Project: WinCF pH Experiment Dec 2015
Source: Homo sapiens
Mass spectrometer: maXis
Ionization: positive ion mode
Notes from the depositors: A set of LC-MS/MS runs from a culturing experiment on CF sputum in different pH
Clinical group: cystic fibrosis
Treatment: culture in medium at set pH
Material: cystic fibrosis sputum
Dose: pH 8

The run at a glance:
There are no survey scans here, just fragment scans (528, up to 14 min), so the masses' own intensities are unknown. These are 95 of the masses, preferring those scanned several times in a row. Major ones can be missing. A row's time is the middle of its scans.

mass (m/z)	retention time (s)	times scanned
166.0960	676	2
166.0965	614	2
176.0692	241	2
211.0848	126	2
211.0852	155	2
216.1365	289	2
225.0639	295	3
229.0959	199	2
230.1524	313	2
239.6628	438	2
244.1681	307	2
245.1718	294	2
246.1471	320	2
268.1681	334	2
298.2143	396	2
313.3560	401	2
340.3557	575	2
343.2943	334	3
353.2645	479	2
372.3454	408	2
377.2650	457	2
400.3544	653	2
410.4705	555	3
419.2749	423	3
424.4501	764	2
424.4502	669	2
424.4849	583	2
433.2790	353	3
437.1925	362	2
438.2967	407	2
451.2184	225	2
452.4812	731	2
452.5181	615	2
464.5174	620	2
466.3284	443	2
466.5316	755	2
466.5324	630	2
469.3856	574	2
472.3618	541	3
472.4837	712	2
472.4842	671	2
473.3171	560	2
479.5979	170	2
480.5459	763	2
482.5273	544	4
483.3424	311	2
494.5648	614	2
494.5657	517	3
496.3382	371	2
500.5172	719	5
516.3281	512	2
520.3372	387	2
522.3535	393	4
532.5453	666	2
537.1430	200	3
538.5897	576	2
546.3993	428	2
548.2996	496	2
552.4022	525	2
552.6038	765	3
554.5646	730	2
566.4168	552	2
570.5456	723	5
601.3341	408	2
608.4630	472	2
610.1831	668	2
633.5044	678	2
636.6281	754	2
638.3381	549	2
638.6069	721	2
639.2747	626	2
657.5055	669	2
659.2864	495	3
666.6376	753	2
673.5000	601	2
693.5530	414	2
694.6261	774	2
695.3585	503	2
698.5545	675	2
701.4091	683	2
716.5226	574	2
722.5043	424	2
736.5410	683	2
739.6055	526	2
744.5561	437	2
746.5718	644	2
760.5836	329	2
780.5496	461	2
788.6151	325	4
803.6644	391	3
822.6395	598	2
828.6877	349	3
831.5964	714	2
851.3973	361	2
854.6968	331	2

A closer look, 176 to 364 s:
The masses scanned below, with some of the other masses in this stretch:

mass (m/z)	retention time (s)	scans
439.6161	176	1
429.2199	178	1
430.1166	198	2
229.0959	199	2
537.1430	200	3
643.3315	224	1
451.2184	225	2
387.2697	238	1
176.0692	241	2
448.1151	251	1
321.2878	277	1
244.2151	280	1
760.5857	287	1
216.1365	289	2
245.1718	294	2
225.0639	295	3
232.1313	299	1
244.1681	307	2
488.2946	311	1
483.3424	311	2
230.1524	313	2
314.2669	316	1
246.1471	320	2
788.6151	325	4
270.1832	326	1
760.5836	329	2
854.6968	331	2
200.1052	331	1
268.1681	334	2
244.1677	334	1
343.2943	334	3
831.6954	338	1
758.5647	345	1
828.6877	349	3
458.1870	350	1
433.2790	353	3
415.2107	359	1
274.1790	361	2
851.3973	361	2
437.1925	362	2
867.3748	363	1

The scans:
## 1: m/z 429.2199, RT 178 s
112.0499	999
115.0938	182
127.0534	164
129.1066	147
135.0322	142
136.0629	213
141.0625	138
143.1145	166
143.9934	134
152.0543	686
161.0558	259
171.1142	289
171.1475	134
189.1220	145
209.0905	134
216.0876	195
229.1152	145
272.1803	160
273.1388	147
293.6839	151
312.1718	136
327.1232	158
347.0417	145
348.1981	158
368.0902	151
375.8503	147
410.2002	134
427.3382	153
Low-mass fragments fit 127.0534 C10H7+. No confident formula. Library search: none.

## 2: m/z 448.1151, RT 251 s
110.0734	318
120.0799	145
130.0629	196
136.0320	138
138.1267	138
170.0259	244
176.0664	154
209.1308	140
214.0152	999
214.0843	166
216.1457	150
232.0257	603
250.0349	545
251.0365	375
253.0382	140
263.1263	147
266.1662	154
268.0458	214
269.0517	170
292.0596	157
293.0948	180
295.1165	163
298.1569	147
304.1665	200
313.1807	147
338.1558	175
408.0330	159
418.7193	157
Low-mass fragments fit 138.1267 C9H16N+, 120.0799 C8H10N+. Tentative formulas, best first: C20H22N3O7S+ 0.31. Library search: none.

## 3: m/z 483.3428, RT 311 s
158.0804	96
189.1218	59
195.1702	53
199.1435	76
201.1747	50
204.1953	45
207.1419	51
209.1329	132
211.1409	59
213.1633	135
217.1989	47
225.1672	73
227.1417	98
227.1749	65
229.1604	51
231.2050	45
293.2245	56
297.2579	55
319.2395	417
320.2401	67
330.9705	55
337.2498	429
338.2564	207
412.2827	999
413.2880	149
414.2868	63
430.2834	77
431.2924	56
Tentatively glycocholic acid, CC(CCC(=O)NCC(=O)O)C1CCC2C3C(O)CC4CC(O)CCC4(C)C3CC(O)C12C (C26H43NO6, [M+NH4]+). (p = 0.65). Class: Steroids and steroid derivatives.
Annotated peaks:
  m/z 158.0804 C7H12NO3+
  m/z 189.1218 C8H17N2O3+
  m/z 199.1435 C10H19N2O2+
  m/z 204.1953 C11H26NO2+
  m/z 209.1329 C16H17+
  m/z 213.1633 C16H21+
  m/z 227.1417 C16H19O+
  m/z 227.1749 C12H23N2O2+
  m/z 231.2050 C12H27N2O2+
  m/z 319.2395 C24H31+
  m/z 337.2498 C24H33O+
  m/z 338.2564 C19H34N2O3+•
  m/z 412.2827 C26H38NO3+
Chance of each structure for C26H43NO6 [M+NH4]+:
  glycocholic acid, CC(CCC(=O)NCC(=O)O)C1CCC2C3C(O)CC4CC(O)CCC4(C)C3CC(O)C12C (0.65)
  CC(CCC(=O)NCC(=O)O)C1CCC2C3(O)CCC4CC(O)CCC4(C)C3CC(O)C12C (0.04)
  glycohyocholic acid, CC(CCC(=O)NCC(=O)O)C1CCC2C3C(O)C(O)C4CC(O)CCC4(C)C3CCC12C (0.03)
  not listed (0.28)

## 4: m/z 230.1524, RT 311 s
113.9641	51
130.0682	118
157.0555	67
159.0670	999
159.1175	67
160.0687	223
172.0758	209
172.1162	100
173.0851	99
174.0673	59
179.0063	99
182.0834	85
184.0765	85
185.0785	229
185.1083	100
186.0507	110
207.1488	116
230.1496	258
Ion C15H20NO+, likely [M+H]+ of C15H19NO; structure open. (p = 0.92). Class: Quinolines and derivatives. A better scan would help confirm this.
Annotated peaks:
  m/z 159.0670 C10H9NO+•
  m/z 172.0758 C11H10NO+ loss of C4H10
Chance of each structure for C15H19NO [M+H]+:
  2-hexyl-1H-quinolin-4-one, CCCCCCc1cc(=O)c2ccccc2[nH]1 (in silico) (0.17)
  2-(2,3-dimethylbutyl)quinoline-4-one, CC(C)C(C)Cc1cc(=O)c2ccccc2[nH]1 (0.06)
  not listed (0.77)

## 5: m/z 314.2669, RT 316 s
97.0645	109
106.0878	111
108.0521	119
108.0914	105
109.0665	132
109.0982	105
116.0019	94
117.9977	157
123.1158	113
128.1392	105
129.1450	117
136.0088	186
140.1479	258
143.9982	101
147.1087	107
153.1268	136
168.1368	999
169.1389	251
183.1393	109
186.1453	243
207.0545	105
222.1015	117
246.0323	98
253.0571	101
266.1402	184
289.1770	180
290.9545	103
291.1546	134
Ion formula C18H36NO3+; adduct and structure open. Some main peaks are unassigned, so the spectrum may be mixed.

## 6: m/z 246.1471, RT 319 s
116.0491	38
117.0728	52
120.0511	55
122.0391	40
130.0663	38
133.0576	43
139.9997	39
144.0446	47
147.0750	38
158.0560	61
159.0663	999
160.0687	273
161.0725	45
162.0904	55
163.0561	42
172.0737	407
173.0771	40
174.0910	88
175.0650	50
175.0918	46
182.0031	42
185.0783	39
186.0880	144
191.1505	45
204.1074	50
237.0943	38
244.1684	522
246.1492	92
Tentative composition C15H20NO2+. The call may need more than this one scan. Some main peaks are unassigned, so the spectrum may be mixed.

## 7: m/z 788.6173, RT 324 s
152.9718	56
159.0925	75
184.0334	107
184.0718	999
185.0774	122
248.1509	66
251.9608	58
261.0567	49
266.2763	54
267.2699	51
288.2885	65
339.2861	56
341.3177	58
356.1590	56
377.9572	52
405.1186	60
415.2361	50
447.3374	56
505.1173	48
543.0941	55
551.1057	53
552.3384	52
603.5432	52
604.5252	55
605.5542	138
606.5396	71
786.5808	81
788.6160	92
Ion C44H87NO8P+, likely [M+H]+ of C44H86NO8P; structure open. (p = 0.74). Class: Glycerophospholipids. A better scan would help confirm this.
Annotated peaks:
  m/z 184.0718 C5H15NO4P+
  m/z 288.2885 C17H38NO2+
  m/z 339.2861 C21H39O3+
  m/z 341.3177 C25H41+
  m/z 356.1590 C17H27NO5P+
  m/z 415.2361 C25H36O3P+
  m/z 603.5432 C36H76O4P+
  m/z 604.5252 C38H70NO4+
  m/z 605.5542 C42H71NO+•
  m/z 606.5396 C38H72NO4+
  m/z 788.6160 C44H87NO8P+ (precursor)

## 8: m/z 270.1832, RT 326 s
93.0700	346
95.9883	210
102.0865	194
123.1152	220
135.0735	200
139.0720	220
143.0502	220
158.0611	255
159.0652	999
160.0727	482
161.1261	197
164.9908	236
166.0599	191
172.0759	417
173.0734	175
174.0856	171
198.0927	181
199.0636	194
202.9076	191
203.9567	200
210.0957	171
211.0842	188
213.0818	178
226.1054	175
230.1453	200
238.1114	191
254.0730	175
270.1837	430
Ion C18H24NO+, likely [M+H]+ of C18H23NO; structure open. Some main peaks are unassigned, so the spectrum may be mixed.

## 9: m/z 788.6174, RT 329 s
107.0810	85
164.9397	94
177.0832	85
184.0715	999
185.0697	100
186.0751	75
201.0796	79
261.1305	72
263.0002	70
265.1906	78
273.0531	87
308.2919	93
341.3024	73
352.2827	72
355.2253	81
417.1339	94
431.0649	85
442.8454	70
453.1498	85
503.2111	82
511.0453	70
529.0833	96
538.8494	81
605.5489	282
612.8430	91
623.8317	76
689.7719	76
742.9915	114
Ion formula C44H87NO8P+; adduct and structure open. (p = 0.93). Class: Glycerophospholipids. A better scan would help confirm this.
Annotated peaks:
  m/z 184.0715 C5H15NO4P+
  m/z 265.1906 C13H30O3P+
  m/z 308.2919 C20H38NO+
  m/z 341.3024 C21H41O3+
  m/z 352.2827 C21H38NO3+
  m/z 605.5489 C39H73O4+

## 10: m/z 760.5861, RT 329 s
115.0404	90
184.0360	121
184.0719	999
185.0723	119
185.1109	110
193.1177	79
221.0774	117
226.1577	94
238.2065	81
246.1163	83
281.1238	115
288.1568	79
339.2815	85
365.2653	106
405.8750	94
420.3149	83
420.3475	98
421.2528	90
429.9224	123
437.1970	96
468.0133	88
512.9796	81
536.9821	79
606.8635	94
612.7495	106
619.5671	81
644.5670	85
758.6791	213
Tentative composition C42H83NO8P+. A better scan would help confirm this. (p = 0.89).
Annotated peaks:
  m/z 184.0360 C4H11NO5P+
  m/z 184.0719 C5H15NO4P+
  m/z 226.1577 C16H20N+
  m/z 365.2653 C22H37O4+
  m/z 420.3475 C26H46NO3+
  m/z 619.5671 C40H75O4+
  m/z 644.5670 C38H79NO4P+

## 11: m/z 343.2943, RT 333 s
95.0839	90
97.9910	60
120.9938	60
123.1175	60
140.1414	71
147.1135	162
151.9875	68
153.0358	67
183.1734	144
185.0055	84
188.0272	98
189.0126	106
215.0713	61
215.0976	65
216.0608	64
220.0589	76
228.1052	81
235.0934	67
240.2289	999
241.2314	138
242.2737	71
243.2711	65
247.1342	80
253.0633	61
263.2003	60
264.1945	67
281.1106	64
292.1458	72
Ion formula C19H39N2O3+; adduct and structure open. A better scan would help confirm this. Some main peaks are unassigned, so the spectrum may be mixed.

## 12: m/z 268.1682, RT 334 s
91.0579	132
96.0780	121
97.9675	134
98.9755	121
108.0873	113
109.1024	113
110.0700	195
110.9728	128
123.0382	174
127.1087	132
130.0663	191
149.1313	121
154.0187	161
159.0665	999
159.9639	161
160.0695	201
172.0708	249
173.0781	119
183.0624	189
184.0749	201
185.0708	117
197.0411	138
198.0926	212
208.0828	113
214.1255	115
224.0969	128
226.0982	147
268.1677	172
Ion C18H22NO+, likely [M+H]+ of C18H21NO; structure open. Some main peaks are unassigned, so the spectrum may be mixed.

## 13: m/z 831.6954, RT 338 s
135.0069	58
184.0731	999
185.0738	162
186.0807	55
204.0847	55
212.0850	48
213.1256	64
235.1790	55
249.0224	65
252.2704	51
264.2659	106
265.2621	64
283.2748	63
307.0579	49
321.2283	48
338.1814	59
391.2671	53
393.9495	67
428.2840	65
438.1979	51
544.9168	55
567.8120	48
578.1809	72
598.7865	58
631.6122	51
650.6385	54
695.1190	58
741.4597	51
Tentatively the lipid SM 42:1;O3 (C47H95N2O7P, [M+H]+). A better scan would help confirm this. (p = 0.64).
Annotated peaks:
  m/z 184.0731 C5H15NO4P+
  m/z 235.1790 C14H23N2O+
  m/z 264.2659 C18H34N+
  m/z 265.2621 C17H33N2+
  m/z 283.2748 C17H35N2O+

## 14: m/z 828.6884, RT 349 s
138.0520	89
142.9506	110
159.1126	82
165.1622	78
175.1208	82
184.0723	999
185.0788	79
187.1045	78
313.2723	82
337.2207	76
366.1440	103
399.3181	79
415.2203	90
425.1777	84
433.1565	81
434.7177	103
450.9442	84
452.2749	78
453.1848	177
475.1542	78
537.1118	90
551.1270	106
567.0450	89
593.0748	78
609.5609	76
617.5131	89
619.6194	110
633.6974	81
Tentatively the lipid SM 42:3;O2 (C47H91N2O6P, [M+NH4]+). (p = 0.58).
Annotated peaks:
  m/z 159.1126 C7H15N2O2+
  m/z 165.1622 C12H21+
  m/z 184.0723 C5H15NO4P+
  m/z 313.2723 C19H37O3+
  m/z 619.6194 C45H79+
  m/z 633.6974 C43H89N2+

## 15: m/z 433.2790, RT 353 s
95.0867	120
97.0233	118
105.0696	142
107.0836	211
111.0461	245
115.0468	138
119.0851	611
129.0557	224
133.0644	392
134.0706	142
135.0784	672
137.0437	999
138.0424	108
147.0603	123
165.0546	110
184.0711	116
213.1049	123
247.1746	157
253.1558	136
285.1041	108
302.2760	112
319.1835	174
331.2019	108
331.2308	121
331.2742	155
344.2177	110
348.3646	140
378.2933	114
Low-mass fragments fit 119.0851 C9H11+, 105.0696 C8H9+. No confident formula. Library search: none.

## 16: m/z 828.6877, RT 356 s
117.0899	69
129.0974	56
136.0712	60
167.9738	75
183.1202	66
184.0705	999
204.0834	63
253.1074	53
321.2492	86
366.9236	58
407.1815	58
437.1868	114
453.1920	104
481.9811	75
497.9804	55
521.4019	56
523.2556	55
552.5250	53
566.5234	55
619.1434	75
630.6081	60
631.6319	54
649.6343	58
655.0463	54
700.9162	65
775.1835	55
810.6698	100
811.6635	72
Tentatively the lipid SM 42:3;O2 (C47H91N2O6P, [M+NH4]+). (p = 0.58).
Annotated peaks:
  m/z 117.0899 C6H13O2+
  m/z 136.0712 C3H10N3O3+
  m/z 184.0705 C7H10N3O3+
  m/z 566.5234 C34H68N3O3+
  m/z 811.6635 C47H92N2O6P+ loss of NH3

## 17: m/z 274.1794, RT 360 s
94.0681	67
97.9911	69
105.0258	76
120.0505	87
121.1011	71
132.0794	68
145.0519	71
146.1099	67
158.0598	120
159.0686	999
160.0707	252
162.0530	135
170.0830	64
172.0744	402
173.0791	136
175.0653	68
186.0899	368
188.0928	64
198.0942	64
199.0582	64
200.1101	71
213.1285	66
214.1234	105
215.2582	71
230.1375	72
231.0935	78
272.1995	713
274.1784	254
Ion C17H24NO2+, likely [M+H]+ of C17H23NO2; structure open.

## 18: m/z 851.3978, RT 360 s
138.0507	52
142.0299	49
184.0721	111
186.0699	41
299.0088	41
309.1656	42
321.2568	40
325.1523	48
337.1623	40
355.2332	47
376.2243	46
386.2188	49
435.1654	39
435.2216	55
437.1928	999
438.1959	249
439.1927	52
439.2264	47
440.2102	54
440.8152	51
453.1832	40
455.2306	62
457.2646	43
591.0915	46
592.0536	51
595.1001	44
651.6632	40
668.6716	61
Tentative composition C48H60NaO12+. A better scan would help confirm this. (p = 0.67).
Annotated peaks:
  m/z 309.1656 C15H26NaO5+
  m/z 321.2568 C24H33+
  m/z 355.2332 C16H35O8+
  m/z 435.2216 C20H35O10+
  m/z 455.2306 C32H32NaO+
  m/z 457.2646 C20H41O11+

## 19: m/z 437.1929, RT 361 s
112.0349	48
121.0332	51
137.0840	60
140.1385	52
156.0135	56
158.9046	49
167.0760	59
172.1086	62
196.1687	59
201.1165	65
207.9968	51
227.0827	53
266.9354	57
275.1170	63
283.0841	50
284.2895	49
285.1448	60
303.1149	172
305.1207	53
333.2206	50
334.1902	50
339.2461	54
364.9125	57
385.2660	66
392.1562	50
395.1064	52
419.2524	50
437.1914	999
Tentative composition C24H30NaO6+. Another ion of the same compound would help confirm this.

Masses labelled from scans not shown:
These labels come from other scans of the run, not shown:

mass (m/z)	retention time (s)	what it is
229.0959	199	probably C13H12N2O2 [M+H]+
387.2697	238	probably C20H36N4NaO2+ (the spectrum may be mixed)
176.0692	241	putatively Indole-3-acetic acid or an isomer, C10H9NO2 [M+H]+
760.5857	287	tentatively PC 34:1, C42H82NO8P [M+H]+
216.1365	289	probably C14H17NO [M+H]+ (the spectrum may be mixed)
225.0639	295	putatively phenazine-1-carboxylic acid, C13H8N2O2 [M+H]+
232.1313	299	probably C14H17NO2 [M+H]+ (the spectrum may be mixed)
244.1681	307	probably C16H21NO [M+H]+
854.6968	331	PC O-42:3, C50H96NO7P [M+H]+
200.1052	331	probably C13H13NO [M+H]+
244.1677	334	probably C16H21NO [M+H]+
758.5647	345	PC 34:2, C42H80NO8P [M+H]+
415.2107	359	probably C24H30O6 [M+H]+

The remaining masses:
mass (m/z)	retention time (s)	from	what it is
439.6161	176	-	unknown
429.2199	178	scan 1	unknown
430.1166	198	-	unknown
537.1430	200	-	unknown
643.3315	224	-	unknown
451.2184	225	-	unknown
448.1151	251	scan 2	unknown
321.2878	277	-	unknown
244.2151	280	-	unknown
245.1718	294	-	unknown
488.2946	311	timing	probably [M+Na]+ of the molecule that gives 483.3424 (tentatively glycocholic acid)
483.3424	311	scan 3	tentatively glycocholic acid, C26H43NO6 [M+NH4]+
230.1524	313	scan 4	probably C15H19NO [M+H]+
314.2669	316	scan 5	probably C18H36NO3+ (the spectrum may be mixed)
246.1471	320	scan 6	tentatively C15H20NO2+ (the spectrum may be mixed)
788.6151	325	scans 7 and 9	probably C44H86NO8P [M+H]+
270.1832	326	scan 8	probably C18H23NO [M+H]+ (the spectrum may be mixed)
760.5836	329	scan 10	tentatively C42H83NO8P+
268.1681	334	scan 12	probably C18H21NO [M+H]+ (the spectrum may be mixed)
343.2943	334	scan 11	probably C19H39N2O3+ (the spectrum may be mixed)
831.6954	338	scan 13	tentatively SM 42:1;O3, C47H95N2O7P [M+H]+
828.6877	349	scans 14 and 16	tentatively SM 42:3;O2, C47H91N2O6P [M+NH4]+
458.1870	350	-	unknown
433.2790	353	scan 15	unknown
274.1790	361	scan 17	probably C17H23NO2 [M+H]+
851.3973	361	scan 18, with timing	probably [2M+Na]+ of the molecule that gives 415.2107 (C24H30O6)
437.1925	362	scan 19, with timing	probably [M+Na]+ of the molecule that gives 415.2107 (C24H30O6)
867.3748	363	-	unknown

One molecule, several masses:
- At 311 s, 2 masses probably come from one molecule, tentatively glycocholic acid (C26H43NO6): 483.3424 [M+NH4]+ and 488.2946 [M+Na]+.
- At 359 s, 3 masses probably come from one molecule, C24H30O6: 415.2107 [M+H]+, 437.1925 [M+Na]+ and 851.3973 [2M+Na]+.